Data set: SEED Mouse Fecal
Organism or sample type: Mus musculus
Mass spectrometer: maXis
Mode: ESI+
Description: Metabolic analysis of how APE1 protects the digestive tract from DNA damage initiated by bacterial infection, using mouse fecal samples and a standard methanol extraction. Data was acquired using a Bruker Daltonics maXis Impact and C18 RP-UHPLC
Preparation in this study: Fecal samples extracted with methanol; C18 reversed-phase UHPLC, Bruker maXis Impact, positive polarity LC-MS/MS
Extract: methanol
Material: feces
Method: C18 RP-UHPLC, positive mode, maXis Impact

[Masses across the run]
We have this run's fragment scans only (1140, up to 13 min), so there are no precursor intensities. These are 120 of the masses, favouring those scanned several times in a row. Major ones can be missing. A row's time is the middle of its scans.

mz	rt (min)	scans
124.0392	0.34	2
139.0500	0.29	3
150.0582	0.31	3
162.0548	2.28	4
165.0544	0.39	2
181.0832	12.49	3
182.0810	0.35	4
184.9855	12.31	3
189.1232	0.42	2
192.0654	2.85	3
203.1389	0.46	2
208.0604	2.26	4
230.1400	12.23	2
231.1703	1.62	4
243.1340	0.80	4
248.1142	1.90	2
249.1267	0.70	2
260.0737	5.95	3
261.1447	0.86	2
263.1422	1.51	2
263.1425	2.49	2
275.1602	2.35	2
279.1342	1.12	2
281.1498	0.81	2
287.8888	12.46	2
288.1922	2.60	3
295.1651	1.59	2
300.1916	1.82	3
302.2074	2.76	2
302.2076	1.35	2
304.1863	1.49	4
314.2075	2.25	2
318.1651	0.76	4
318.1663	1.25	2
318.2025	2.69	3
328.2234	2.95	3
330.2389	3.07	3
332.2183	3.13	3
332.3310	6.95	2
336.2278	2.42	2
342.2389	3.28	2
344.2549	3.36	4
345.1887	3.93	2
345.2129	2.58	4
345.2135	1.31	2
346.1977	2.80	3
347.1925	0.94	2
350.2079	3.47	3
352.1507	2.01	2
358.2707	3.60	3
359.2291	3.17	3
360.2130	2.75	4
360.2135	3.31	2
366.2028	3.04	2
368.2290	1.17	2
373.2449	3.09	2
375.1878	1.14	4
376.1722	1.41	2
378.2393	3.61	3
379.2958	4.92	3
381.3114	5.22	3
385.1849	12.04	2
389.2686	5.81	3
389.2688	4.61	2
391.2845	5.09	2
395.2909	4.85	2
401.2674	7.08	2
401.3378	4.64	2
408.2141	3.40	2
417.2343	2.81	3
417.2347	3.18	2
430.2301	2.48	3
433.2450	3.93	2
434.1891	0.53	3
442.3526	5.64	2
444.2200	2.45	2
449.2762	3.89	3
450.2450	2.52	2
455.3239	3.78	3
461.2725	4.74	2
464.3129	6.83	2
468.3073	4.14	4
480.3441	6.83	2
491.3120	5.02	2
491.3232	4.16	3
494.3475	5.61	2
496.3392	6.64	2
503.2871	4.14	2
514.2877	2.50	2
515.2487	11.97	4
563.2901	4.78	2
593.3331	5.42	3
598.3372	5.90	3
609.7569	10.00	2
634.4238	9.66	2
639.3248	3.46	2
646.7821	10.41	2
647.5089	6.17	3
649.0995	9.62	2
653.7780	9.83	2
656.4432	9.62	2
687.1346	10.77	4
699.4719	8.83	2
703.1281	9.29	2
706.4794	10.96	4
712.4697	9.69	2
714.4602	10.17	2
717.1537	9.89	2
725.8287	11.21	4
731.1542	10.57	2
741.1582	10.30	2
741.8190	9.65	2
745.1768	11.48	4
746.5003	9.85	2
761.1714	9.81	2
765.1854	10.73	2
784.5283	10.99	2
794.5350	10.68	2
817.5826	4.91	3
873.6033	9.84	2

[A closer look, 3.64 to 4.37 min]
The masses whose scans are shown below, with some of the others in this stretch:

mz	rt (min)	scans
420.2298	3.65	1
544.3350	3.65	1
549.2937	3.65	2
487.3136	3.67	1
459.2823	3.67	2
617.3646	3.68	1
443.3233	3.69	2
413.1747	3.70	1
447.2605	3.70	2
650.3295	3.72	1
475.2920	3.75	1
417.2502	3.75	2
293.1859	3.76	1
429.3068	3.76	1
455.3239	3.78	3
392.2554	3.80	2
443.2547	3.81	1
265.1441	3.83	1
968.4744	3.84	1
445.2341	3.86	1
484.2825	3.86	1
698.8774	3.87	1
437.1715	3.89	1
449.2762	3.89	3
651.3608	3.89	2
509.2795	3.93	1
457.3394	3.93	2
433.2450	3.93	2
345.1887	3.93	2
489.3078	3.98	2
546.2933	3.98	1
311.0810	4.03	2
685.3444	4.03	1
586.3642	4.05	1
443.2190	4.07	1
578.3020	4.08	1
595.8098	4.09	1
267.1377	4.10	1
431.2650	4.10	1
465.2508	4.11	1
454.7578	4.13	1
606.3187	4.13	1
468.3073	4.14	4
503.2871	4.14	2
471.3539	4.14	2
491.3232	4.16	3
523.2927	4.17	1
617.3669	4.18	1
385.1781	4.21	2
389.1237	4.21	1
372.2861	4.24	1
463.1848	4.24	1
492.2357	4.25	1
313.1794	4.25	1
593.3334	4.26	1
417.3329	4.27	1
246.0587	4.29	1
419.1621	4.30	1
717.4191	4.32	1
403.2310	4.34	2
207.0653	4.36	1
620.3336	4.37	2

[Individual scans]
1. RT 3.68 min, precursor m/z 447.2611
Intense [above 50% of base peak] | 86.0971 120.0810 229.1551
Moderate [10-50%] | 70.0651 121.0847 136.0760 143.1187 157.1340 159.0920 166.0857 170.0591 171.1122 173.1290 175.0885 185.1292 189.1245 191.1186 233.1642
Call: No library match. No formula scored well. Low-mass fragments fit 159.0920 C10H11N2+, 157.1340 C8H17N2O+, 136.0760 C8H10NO+, 120.0810 C8H10N+, 86.0971 C5H12N+, 70.0651 C4H8N+. Commonly read as 159.0920 (tryptophan immonium), 120.0810 (phenylalanine immonium), 86.0971 (leucine or isoleucine immonium), though other structures fit.

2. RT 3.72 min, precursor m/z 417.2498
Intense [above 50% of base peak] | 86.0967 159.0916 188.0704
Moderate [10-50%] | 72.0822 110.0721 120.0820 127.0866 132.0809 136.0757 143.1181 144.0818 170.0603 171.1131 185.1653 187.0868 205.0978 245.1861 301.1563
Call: [M+H]+ of C22H32N4O4; a weak lead is CC(C)CC(NC(=O)C(N)C(C)C)C(=O)NC(Cc1c[nH]c2ccccc12)C(=O)O or something close to it. Estimated probability 0.52.
Fragment ions: 86.0967: C5H12N+; 110.0721: C5H8N3+; 127.0866: C6H11N2O+; 132.0809: C9H10N+; 136.0757: C8H10NO+; 143.1181: C7H15N2O+; 159.0916: C10H11N2+; 170.0603: C11H8NO+; 171.1131: C8H15N2O2+; 185.1653: C10H21N2O+; 187.0868: C11H11N2O+; 188.0704: C11H10NO2+; 205.0978: C11H13N2O2+; 245.1861: C12H25N2O3+; 301.1563: C20H19N3+•
Structure candidates for C22H32N4O4 [M+H]+, most likely first: CC(C)CC(NC(=O)C(N)C(C)C)C(=O)NC(Cc1c[nH]c2ccccc12)C(=O)O, p=0.20; CC(C)CC(N)C(=O)NC(C(=O)NC(Cc1c[nH]c2ccccc12)C(=O)O)C(C)C, p=0.07; none of these, p=0.73

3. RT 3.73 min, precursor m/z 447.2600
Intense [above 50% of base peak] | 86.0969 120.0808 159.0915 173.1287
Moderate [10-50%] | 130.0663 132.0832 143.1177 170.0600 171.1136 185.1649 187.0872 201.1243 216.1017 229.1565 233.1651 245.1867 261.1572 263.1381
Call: Ion formula probably C23H35N4O5+. Estimated probability 0.71.
Fragment ions: 86.0969: C5H12N+; 120.0808: C8H10N+; 143.1177: C7H15N2O+; 159.0915: C10H11N2+; 170.0600: C11H8NO+; 171.1136: C8H15N2O2+; 173.1287: C8H17N2O2+; 185.1649: C10H21N2O+; 187.0872: C11H11N2O+; 216.1017: C13H14NO2+; 229.1565: C14H19N3+•; 233.1651: C14H21N2O+; 245.1867: C12H25N2O3+; 263.1381: C14H19N2O3+

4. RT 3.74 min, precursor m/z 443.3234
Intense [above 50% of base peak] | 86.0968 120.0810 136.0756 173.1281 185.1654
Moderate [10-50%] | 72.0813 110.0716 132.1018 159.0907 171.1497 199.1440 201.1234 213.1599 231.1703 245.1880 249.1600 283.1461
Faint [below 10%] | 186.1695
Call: Ion formula probably C22H43N4O5+. Estimated probability 0.69.
Fragment ions: 72.0813: C4H10N+; 86.0968: C5H12N+; 110.0716: C5H8N3+; 120.0810: C8H10N+; 132.1018: C6H14NO2+; 136.0756: C8H10NO+; 159.0907: C10H11N2+; 171.1497: C9H19N2O+; 173.1281: C8H17N2O2+; 185.1654: C10H21N2O+; 199.1440: C10H19N2O2+; 201.1234: C9H17N2O3+; 213.1599: C11H21N2O2+; 231.1703: C11H23N2O3+

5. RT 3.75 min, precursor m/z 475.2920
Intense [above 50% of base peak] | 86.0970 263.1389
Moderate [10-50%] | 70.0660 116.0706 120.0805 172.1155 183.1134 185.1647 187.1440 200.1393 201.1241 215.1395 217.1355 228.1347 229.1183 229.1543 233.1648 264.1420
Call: Ion formula probably C25H39N4O5+. Estimated probability 0.68.
Fragment ions: 70.0660: C4H8N+; 86.0970: C5H12N+; 116.0706: C5H10NO2+; 120.0805: C8H10N+; 183.1134: C9H15N2O2+; 185.1647: C10H21N2O+; 187.1440: C9H19N2O2+; 200.1393: C9H18N3O2+; 201.1241: C9H17N2O3+; 215.1395: C10H19N2O3+; 228.1347: C10H18N3O3+; 229.1183: C10H17N2O4+; 229.1543: C11H21N2O3+; 233.1648: C14H21N2O+; 263.1389: C14H19N2O3+

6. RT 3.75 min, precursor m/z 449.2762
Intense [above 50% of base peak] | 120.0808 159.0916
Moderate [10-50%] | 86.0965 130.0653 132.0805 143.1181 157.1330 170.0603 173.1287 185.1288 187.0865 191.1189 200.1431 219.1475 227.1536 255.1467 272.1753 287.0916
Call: Likely formula C23H36N4O5 ([M+H]+, ion C23H37N4O5+). This scan alone may not settle the call. Estimated probability 0.88.
Fragment ions: 86.0965: C5H12N+; 120.0808: C8H10N+; 130.0653: C9H8N+; 132.0805: C9H10N+; 143.1181: C7H15N2O+; 157.1330: C8H17N2O+; 159.0916: C10H11N2+; 170.0603: C11H8NO+; 173.1287: C8H17N2O2+; 185.1288: C9H17N2O2+; 187.0865: C11H11N2O+; 200.1431: C14H18N+; 227.1536: C15H19N2+; 255.1467: C13H21NO4+•; 272.1753: C16H22N3O+

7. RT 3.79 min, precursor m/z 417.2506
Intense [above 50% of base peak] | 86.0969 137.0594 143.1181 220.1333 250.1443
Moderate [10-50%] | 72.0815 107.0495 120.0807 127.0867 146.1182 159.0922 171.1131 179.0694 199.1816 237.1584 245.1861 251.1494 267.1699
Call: Likely formula C22H32N4O4 ([M+H]+, ion C22H33N4O4+). This scan alone may not settle the call. Estimated probability 0.77.
Fragment ions: 72.0815: C4H10N+; 86.0969: C5H12N+; 107.0495: C7H7O+; 120.0807: C8H10N+; 127.0867: C6H11N2O+; 137.0594: C8H9O2+; 143.1181: C7H15N2O+; 146.1182: C7H16NO2+; 159.0922: C10H11N2+; 171.1131: C8H15N2O2+; 179.0694: C10H11O3+; 220.1333: C13H18NO2+; 237.1584: C13H21N2O2+; 245.1861: C12H25N2O3+; 250.1443: C14H20NO3+; 267.1699: C14H23N2O3+

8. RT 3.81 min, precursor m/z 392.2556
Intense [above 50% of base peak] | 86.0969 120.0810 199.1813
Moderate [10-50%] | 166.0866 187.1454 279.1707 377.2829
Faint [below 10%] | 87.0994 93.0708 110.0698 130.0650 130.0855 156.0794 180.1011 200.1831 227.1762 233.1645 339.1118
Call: Likely formula C21H33N3O4 ([M+H]+, ion C21H34N3O4+). Estimated probability 0.94.
Fragment ions: 86.0969: C5H12N+; 93.0708: C7H9+; 120.0810: C8H10N+; 130.0650: C9H8N+; 130.0855: C6H12NO2+; 166.0866: C9H12NO2+; 180.1011: C10H14NO2+; 199.1813: C11H23N2O+; 227.1762: C12H23N2O2+; 233.1645: C14H21N2O+; 279.1707: C15H23N2O3+
Structure candidates for C21H33N3O4 [M+H]+, most likely first: Leu-Leu-Phe, CC(C)CC(N)C(=O)NC(CC(C)C)C(=O)NC(Cc1ccccc1)C(=O)O, p=0.23; Ile-Leu-Phe, CCC(C)C(N)C(=O)NC(CC(C)C)C(=O)NC(Cc1ccccc1)C(=O)O, p=0.04; Leu-Ile-Phe, CCC(C)C(NC(=O)C(N)CC(C)C)C(=O)NC(Cc1ccccc1)C(=O)O, p=0.03; none of these, p=0.70

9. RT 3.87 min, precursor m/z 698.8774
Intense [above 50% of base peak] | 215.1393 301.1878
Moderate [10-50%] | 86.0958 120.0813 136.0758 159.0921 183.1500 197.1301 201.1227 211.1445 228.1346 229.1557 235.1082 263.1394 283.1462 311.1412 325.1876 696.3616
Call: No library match. No formula scored well. Low-mass fragments fit 159.0921 C10H11N2+, 136.0758 C8H10NO+, 120.0813 C8H10N+, 86.0958 C5H12N+. Commonly read as 159.0921 (tryptophan immonium), 136.0758 (tyrosine immonium), 120.0813 (phenylalanine immonium), though other structures fit.

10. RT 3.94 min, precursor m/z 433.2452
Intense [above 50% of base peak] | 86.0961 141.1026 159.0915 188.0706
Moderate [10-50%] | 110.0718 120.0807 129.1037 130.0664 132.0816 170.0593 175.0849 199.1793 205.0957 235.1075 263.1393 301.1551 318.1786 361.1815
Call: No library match. No formula scored well. Low-mass fragments fit 159.0915 C10H11N2+, 141.1026 C7H13N2O+, 120.0807 C8H10N+, 86.0961 C5H12N+. Commonly read as 159.0915 (tryptophan immonium), 120.0807 (phenylalanine immonium), 86.0961 (leucine or isoleucine immonium), though other structures fit.

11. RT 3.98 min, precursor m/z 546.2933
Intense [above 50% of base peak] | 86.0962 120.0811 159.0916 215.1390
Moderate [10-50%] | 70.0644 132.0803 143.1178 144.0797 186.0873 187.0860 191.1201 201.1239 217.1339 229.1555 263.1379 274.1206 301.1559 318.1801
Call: Likely formula C27H39N5O7 ([M+H]+, ion C27H40N5O7+). Estimated probability 0.87. Class: Polypeptides. This scan alone may not settle the call.
Fragment ions: 70.0644: C4H8N+; 86.0962: C5H12N+; 120.0811: C8H10N+; 132.0803: C9H10N+; 143.1178: C7H15N2O+; 144.0797: C10H10N+; 159.0916: C10H11N2+; 186.0873: C7H12N3O3+; 187.0860: C11H11N2O+; 201.1239: C9H17N2O3+; 215.1390: C10H19N2O3+; 217.1339: C13H17N2O+; 229.1555: C11H21N2O3+; 263.1379: C14H19N2O3+; 301.1559: C17H21N2O3+; 318.1801: C17H24N3O3+

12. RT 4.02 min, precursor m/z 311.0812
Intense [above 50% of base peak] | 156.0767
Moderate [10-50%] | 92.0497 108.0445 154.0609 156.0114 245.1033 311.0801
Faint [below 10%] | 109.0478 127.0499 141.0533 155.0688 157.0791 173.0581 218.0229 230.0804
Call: [M+H]+ of C12H14N4O4S, probably Sulfadimethoxine, COc1cc(NS(=O)(=O)c2ccc(N)cc2)nc(OC)n1. Estimated probability 0.79.
Fragment ions: 92.0497: C6H6N+; 108.0445: C6H6NO+; 127.0499: C5H7N2O2+; 154.0609: C6H8N3O2+; 156.0114: C6H6NO2S+; 156.0767: C6H10N3O2+; 218.0229: C6H8N3O4S+ (C6H7N lost); 245.1033: C12H13N4O2+ (H2O2S lost); 311.0801: C12H15N4O4S+ precursor
Structure candidates for C12H14N4O4S [M+H]+, most likely first: Sulfadimethoxine, COc1cc(NS(=O)(=O)c2ccc(N)cc2)nc(OC)n1, p=0.79; sulphamoprine, COc1cc(OC)nc(NS(=O)(=O)c2ccc(N)cc2)n1, p=0.09; Sulfadoxine, COc1ncnc(NS(=O)(=O)c2ccc(N)cc2)c1OC, p=0.05; none of these, p=0.07

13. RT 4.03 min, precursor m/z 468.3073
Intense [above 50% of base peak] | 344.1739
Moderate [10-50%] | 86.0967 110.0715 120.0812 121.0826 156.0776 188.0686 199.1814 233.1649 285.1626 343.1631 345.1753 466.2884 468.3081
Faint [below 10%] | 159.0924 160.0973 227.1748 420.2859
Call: Ion formula probably C24H42N3O6+. This scan alone may not settle the call.

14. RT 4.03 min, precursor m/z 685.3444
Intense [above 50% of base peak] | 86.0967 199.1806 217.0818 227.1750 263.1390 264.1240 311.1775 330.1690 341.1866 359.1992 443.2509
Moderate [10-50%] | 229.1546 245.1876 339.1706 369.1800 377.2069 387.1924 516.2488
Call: Likely formula C35H48N4O10 ([M+H]+, ion C35H49N4O10+). This scan alone may not settle the call. Estimated probability 0.74.
Fragment ions: 86.0967: C5H12N+; 199.1806: C11H23N2O+; 217.0818: C8H13N2O5+; 227.1750: C12H23N2O2+; 229.1546: C11H21N2O3+; 245.1876: C15H23N3+•; 263.1390: C14H19N2O3+; 264.1240: C14H18NO4+; 330.1690: C19H24NO4+; 339.1706: C20H23N2O3+; 341.1866: C20H25N2O3+; 359.1992: C25H27O2+; 369.1800: C21H25N2O4+; 377.2069: C20H29N2O5+; 387.1924: C21H27N2O5+
Structure candidates for C35H48N4O10 [M+H]+, most likely first: CC(C)CC(NC(=O)C(Cc1ccccc1)NCC(=O)C(O)C(O)C(O)CO)C(=O)NC(Cc1ccccc1)C(=O)N1CCCC1C(=O)O (in silico), p=0.07; CCC(C)C(NC(=O)C(Cc1ccccc1)NCC(=O)C(O)C(O)C(O)CO)C(=O)NC(Cc1ccccc1)C(=O)N1CCCC1C(=O)O (in silico), p=0.03; none of these, p=0.90

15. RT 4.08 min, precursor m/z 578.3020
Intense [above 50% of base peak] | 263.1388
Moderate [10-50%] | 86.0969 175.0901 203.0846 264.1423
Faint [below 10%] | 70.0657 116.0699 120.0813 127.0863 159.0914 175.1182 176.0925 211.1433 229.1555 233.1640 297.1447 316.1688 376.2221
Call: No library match. No formula scored well. Low-mass fragments fit 159.0914 C10H11N2+, 120.0813 C8H10N+, 86.0969 C5H12N+, 70.0657 C4H8N+.

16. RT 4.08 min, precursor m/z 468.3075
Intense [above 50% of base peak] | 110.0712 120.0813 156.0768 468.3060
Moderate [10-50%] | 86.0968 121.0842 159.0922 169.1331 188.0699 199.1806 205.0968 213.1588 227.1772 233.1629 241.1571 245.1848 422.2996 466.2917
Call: Ion formula probably C24H42N3O6+. This scan alone may not settle the call. Estimated probability 0.83.
Fragment ions: 86.0968: C5H12N+; 110.0712: C5H8N3+; 120.0813: C8H10N+; 156.0768: C6H10N3O2+; 159.0922: C10H11N2+; 169.1331: C9H17N2O+; 188.0699: C11H10NO2+; 199.1806: C11H23N2O+; 205.0968: C11H13N2O2+; 213.1588: C11H21N2O2+; 241.1571: C15H19N3+•; 245.1848: C12H25N2O3+; 422.2996: C23H40N3O4+ (CH2O2 lost); 468.3060: C24H42N3O6+ precursor

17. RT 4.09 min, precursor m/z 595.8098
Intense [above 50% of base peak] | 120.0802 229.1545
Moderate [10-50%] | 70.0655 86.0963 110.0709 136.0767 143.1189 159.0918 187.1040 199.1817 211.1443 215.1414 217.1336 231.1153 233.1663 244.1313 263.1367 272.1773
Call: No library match. No formula scored well. Low-mass fragments fit 159.0918 C10H11N2+, 120.0802 C8H10N+, 110.0709 C5H8N3+, 86.0963 C5H12N+, 70.0655 C4H8N+. Commonly read as 159.0918 (tryptophan immonium), 120.0802 (phenylalanine immonium), 110.0709 (histidine immonium), though other structures fit.

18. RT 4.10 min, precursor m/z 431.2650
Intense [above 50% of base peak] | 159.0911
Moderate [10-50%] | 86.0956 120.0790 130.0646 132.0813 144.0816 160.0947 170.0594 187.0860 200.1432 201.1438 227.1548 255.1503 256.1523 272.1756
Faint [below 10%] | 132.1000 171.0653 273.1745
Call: [M+H]+ of C23H34N4O4; a weak lead is CCC(C)C(NC(=O)C(N)Cc1c[nH]c2ccccc12)C(=O)NC(CC(C)C)C(=O)O or something close to it. Estimated probability 0.52.
Fragment ions: 86.0956: C5H12N+; 130.0646: C9H8N+; 132.0813: C9H10N+; 144.0816: C10H10N+; 159.0911: C10H11N2+; 170.0594: C11H8NO+; 187.0860: C11H11N2O+; 200.1432: C14H18N+; 227.1548: C15H19N2+; 272.1756: C16H22N3O+
Structure candidates for C23H34N4O4 [M+H]+, most likely first: CCC(C)C(NC(=O)C(N)Cc1c[nH]c2ccccc12)C(=O)NC(CC(C)C)C(=O)O, p=0.13; CCC(C)C(NC(=O)C(CC(C)C)NC(=O)C(N)Cc1c[nH]c2ccccc12)C(=O)O, p=0.11; CCC(C)C(NC(=O)C(NC(=O)C(N)Cc1c[nH]c2ccccc12)C(C)CC)C(=O)O, p=0.09; CC(C)CC(NC(=O)C(CC(C)C)NC(=O)C(N)Cc1c[nH]c2ccccc12)C(=O)O, p=0.09; none of these, p=0.58

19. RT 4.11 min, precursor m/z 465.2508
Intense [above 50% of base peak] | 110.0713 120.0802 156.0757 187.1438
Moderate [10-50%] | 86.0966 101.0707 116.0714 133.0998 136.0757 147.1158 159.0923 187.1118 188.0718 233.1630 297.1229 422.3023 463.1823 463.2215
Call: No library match. No formula scored well. Low-mass fragments fit 136.0757 C8H10NO+, 120.0802 C8H10N+, 110.0713 C5H8N3+, 101.0707 C4H9N2O+, 86.0966 C5H12N+. Commonly read as 120.0802 (phenylalanine immonium), 110.0713 (histidine immonium), though other structures fit.

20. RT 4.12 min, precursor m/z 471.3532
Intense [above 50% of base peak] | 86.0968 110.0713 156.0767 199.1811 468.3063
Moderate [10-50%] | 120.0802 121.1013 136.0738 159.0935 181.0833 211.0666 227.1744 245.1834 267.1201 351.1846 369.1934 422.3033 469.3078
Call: Ion formula probably C24H47N4O5+. The call may need more than this one scan. Estimated probability 0.62.
Fragment ions: 86.0968: C5H12N+; 110.0713: C5H8N3+; 120.0802: C8H10N+; 121.1013: C9H13+; 156.0767: C6H10N3O2+; 199.1811: C11H23N2O+; 227.1744: C12H23N2O2+

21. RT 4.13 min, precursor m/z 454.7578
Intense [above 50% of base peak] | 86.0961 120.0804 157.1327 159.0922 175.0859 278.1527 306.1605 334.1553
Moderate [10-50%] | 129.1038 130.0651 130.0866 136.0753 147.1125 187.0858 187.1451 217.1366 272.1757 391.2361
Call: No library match. No formula scored well. Low-mass fragments fit 147.1125 C6H15N2O2+, 130.0866 C6H12NO2+, 130.0651 C9H8N+, 120.0804 C8H10N+, 86.0961 C5H12N+. Commonly read as 130.0651 (indole methylene), 120.0804 (phenylalanine immonium), 86.0961 (leucine or isoleucine immonium), though other structures fit.

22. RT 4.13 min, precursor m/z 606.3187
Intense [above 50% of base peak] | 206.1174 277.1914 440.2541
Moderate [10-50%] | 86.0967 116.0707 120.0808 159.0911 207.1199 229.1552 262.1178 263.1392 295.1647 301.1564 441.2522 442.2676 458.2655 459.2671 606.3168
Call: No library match. No formula scored well. Low-mass fragments fit 159.0911 C10H11N2+, 120.0808 C8H10N+, 116.0707 C5H10NO2+, 86.0967 C5H12N+. Commonly read as 159.0911 (tryptophan immonium), 120.0808 (phenylalanine immonium), 86.0967 (leucine or isoleucine immonium), though other structures fit.

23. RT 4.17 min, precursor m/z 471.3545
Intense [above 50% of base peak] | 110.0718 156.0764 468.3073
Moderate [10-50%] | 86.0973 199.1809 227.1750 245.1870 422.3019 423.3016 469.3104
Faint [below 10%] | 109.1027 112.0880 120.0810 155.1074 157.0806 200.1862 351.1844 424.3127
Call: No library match. No formula scored well. Low-mass fragments fit 156.0764 C6H10N3O2+, 120.0810 C8H10N+.

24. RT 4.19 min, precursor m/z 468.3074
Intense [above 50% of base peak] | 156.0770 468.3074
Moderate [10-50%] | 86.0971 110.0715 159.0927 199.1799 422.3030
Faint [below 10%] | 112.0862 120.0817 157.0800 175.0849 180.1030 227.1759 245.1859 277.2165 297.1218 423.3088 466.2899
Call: Ion formula probably C24H42N3O6+. This scan alone may not settle the call. Estimated probability 0.77.
Fragment ions: 86.0971: C5H12N+; 110.0715: C5H8N3+; 112.0862: C5H10N3+; 156.0770: C6H10N3O2+; 199.1799: C11H23N2O+; 227.1759: C12H23N2O2+; 245.1859: C12H25N2O3+; 277.2165: C18H29O2+; 422.3030: C23H40N3O4+ (CH2O2 lost); 468.3074: C24H42N3O6+ precursor

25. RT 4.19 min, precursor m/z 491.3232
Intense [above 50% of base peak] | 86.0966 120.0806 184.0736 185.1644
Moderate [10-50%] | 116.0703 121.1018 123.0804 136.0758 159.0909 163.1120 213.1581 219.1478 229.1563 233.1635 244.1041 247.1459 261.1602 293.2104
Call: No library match. No formula scored well. Low-mass fragments fit 163.1120 C11H15O+, 159.0909 C10H11N2+, 136.0758 C8H10NO+, 123.0804 C8H11O+, 121.1018 C9H13+, 120.0806 C8H10N+, 116.0703 C5H10NO2+, 86.0966 C5H12N+. Commonly read as 159.0909 (tryptophan immonium), 136.0758 (tyrosine immonium), 120.0806 (phenylalanine immonium), though other structures fit.

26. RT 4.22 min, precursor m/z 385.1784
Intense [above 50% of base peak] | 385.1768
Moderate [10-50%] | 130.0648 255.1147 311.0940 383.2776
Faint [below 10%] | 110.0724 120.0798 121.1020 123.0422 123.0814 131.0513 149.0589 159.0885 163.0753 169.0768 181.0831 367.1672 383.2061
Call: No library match. No formula scored well. Neutral losses: H2O to 367.1672. Low-mass fragments fit 130.0648 C9H8N+. Commonly read as 130.0648 (indole methylene), though other structures fit.

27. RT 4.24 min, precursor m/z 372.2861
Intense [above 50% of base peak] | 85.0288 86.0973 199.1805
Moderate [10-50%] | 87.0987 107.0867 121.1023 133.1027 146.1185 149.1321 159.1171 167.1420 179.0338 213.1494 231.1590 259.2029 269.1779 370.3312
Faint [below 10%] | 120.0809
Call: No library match. No formula scored well. Low-mass fragments fit 159.1171 C12H15+, 149.1321 C11H17+, 120.0809 C8H10N+, 85.0288 C4H5O2+.

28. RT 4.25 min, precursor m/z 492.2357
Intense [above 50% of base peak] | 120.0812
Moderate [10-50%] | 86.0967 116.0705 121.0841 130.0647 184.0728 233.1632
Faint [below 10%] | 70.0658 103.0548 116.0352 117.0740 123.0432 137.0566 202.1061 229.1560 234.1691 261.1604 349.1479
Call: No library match. No formula scored well. Low-mass fragments fit 130.0647 C9H8N+, 120.0812 C8H10N+, 116.0705 C5H10NO2+, 86.0967 C5H12N+. Commonly read as 130.0647 (indole methylene), 120.0812 (phenylalanine immonium), though other structures fit.

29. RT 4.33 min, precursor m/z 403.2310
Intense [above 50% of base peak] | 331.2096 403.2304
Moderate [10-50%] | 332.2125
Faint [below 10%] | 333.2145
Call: Likely formula C18H36O8 ([M+Na]+, ion C18H36NaO8+). Estimated probability 0.85.

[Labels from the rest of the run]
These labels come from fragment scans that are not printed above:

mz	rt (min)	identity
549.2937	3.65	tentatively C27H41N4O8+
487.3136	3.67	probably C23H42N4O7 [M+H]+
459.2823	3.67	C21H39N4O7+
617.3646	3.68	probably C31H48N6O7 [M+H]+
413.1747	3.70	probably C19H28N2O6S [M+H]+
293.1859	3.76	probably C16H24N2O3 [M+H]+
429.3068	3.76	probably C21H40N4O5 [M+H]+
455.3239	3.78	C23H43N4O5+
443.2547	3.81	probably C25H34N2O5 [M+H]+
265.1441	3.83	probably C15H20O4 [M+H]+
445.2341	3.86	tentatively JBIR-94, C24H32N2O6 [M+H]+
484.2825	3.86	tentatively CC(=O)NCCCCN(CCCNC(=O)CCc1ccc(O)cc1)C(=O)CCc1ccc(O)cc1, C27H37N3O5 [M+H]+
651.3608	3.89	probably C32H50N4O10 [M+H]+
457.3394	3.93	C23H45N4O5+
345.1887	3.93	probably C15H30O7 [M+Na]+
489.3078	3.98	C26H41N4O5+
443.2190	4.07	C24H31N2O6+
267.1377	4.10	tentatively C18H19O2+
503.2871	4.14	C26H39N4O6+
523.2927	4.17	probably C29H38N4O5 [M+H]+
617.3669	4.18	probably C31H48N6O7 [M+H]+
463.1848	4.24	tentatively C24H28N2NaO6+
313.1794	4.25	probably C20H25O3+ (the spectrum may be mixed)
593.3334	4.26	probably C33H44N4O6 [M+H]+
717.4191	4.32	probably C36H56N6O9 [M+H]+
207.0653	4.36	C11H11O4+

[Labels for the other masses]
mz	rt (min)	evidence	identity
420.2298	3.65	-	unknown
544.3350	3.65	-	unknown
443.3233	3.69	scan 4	tentatively C22H43N4O5+
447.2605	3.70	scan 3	tentatively C23H35N4O5+
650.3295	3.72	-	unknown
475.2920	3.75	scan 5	tentatively C25H39N4O5+
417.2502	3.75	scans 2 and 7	tentatively CC(C)CC(NC(=O)C(N)C(C)C)C(=O)NC(Cc1c[nH]c2ccccc12)C(=O)O or an isomer, C22H32N4O4 [M+H]+
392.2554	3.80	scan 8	probably C21H33N3O4 [M+H]+
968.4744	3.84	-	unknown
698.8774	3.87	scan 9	unknown
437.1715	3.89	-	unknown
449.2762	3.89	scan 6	probably C23H36N4O5 [M+H]+
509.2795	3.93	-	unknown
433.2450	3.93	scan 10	unknown
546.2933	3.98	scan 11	probably C27H39N5O7 [M+H]+
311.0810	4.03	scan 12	likely Sulfadimethoxine, C12H14N4O4S [M+H]+, often an added standard
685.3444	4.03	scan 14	probably C35H48N4O10 [M+H]+
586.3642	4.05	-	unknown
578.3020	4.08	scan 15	unknown
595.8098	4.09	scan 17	unknown
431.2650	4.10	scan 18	tentatively CCC(C)C(NC(=O)C(N)Cc1c[nH]c2ccccc12)C(=O)NC(CC(C)C)C(=O)O or an isomer, C23H34N4O4 [M+H]+
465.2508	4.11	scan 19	unknown
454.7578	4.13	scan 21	unknown
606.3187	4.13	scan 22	unknown
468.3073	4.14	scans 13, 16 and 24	tentatively C24H42N3O6+
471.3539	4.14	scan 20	tentatively C24H47N4O5+
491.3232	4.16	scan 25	unknown
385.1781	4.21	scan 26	unknown
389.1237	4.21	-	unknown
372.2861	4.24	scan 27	unknown
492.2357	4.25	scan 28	unknown
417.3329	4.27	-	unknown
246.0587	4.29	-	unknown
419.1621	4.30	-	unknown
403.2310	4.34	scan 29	probably C18H36O8 [M+Na]+
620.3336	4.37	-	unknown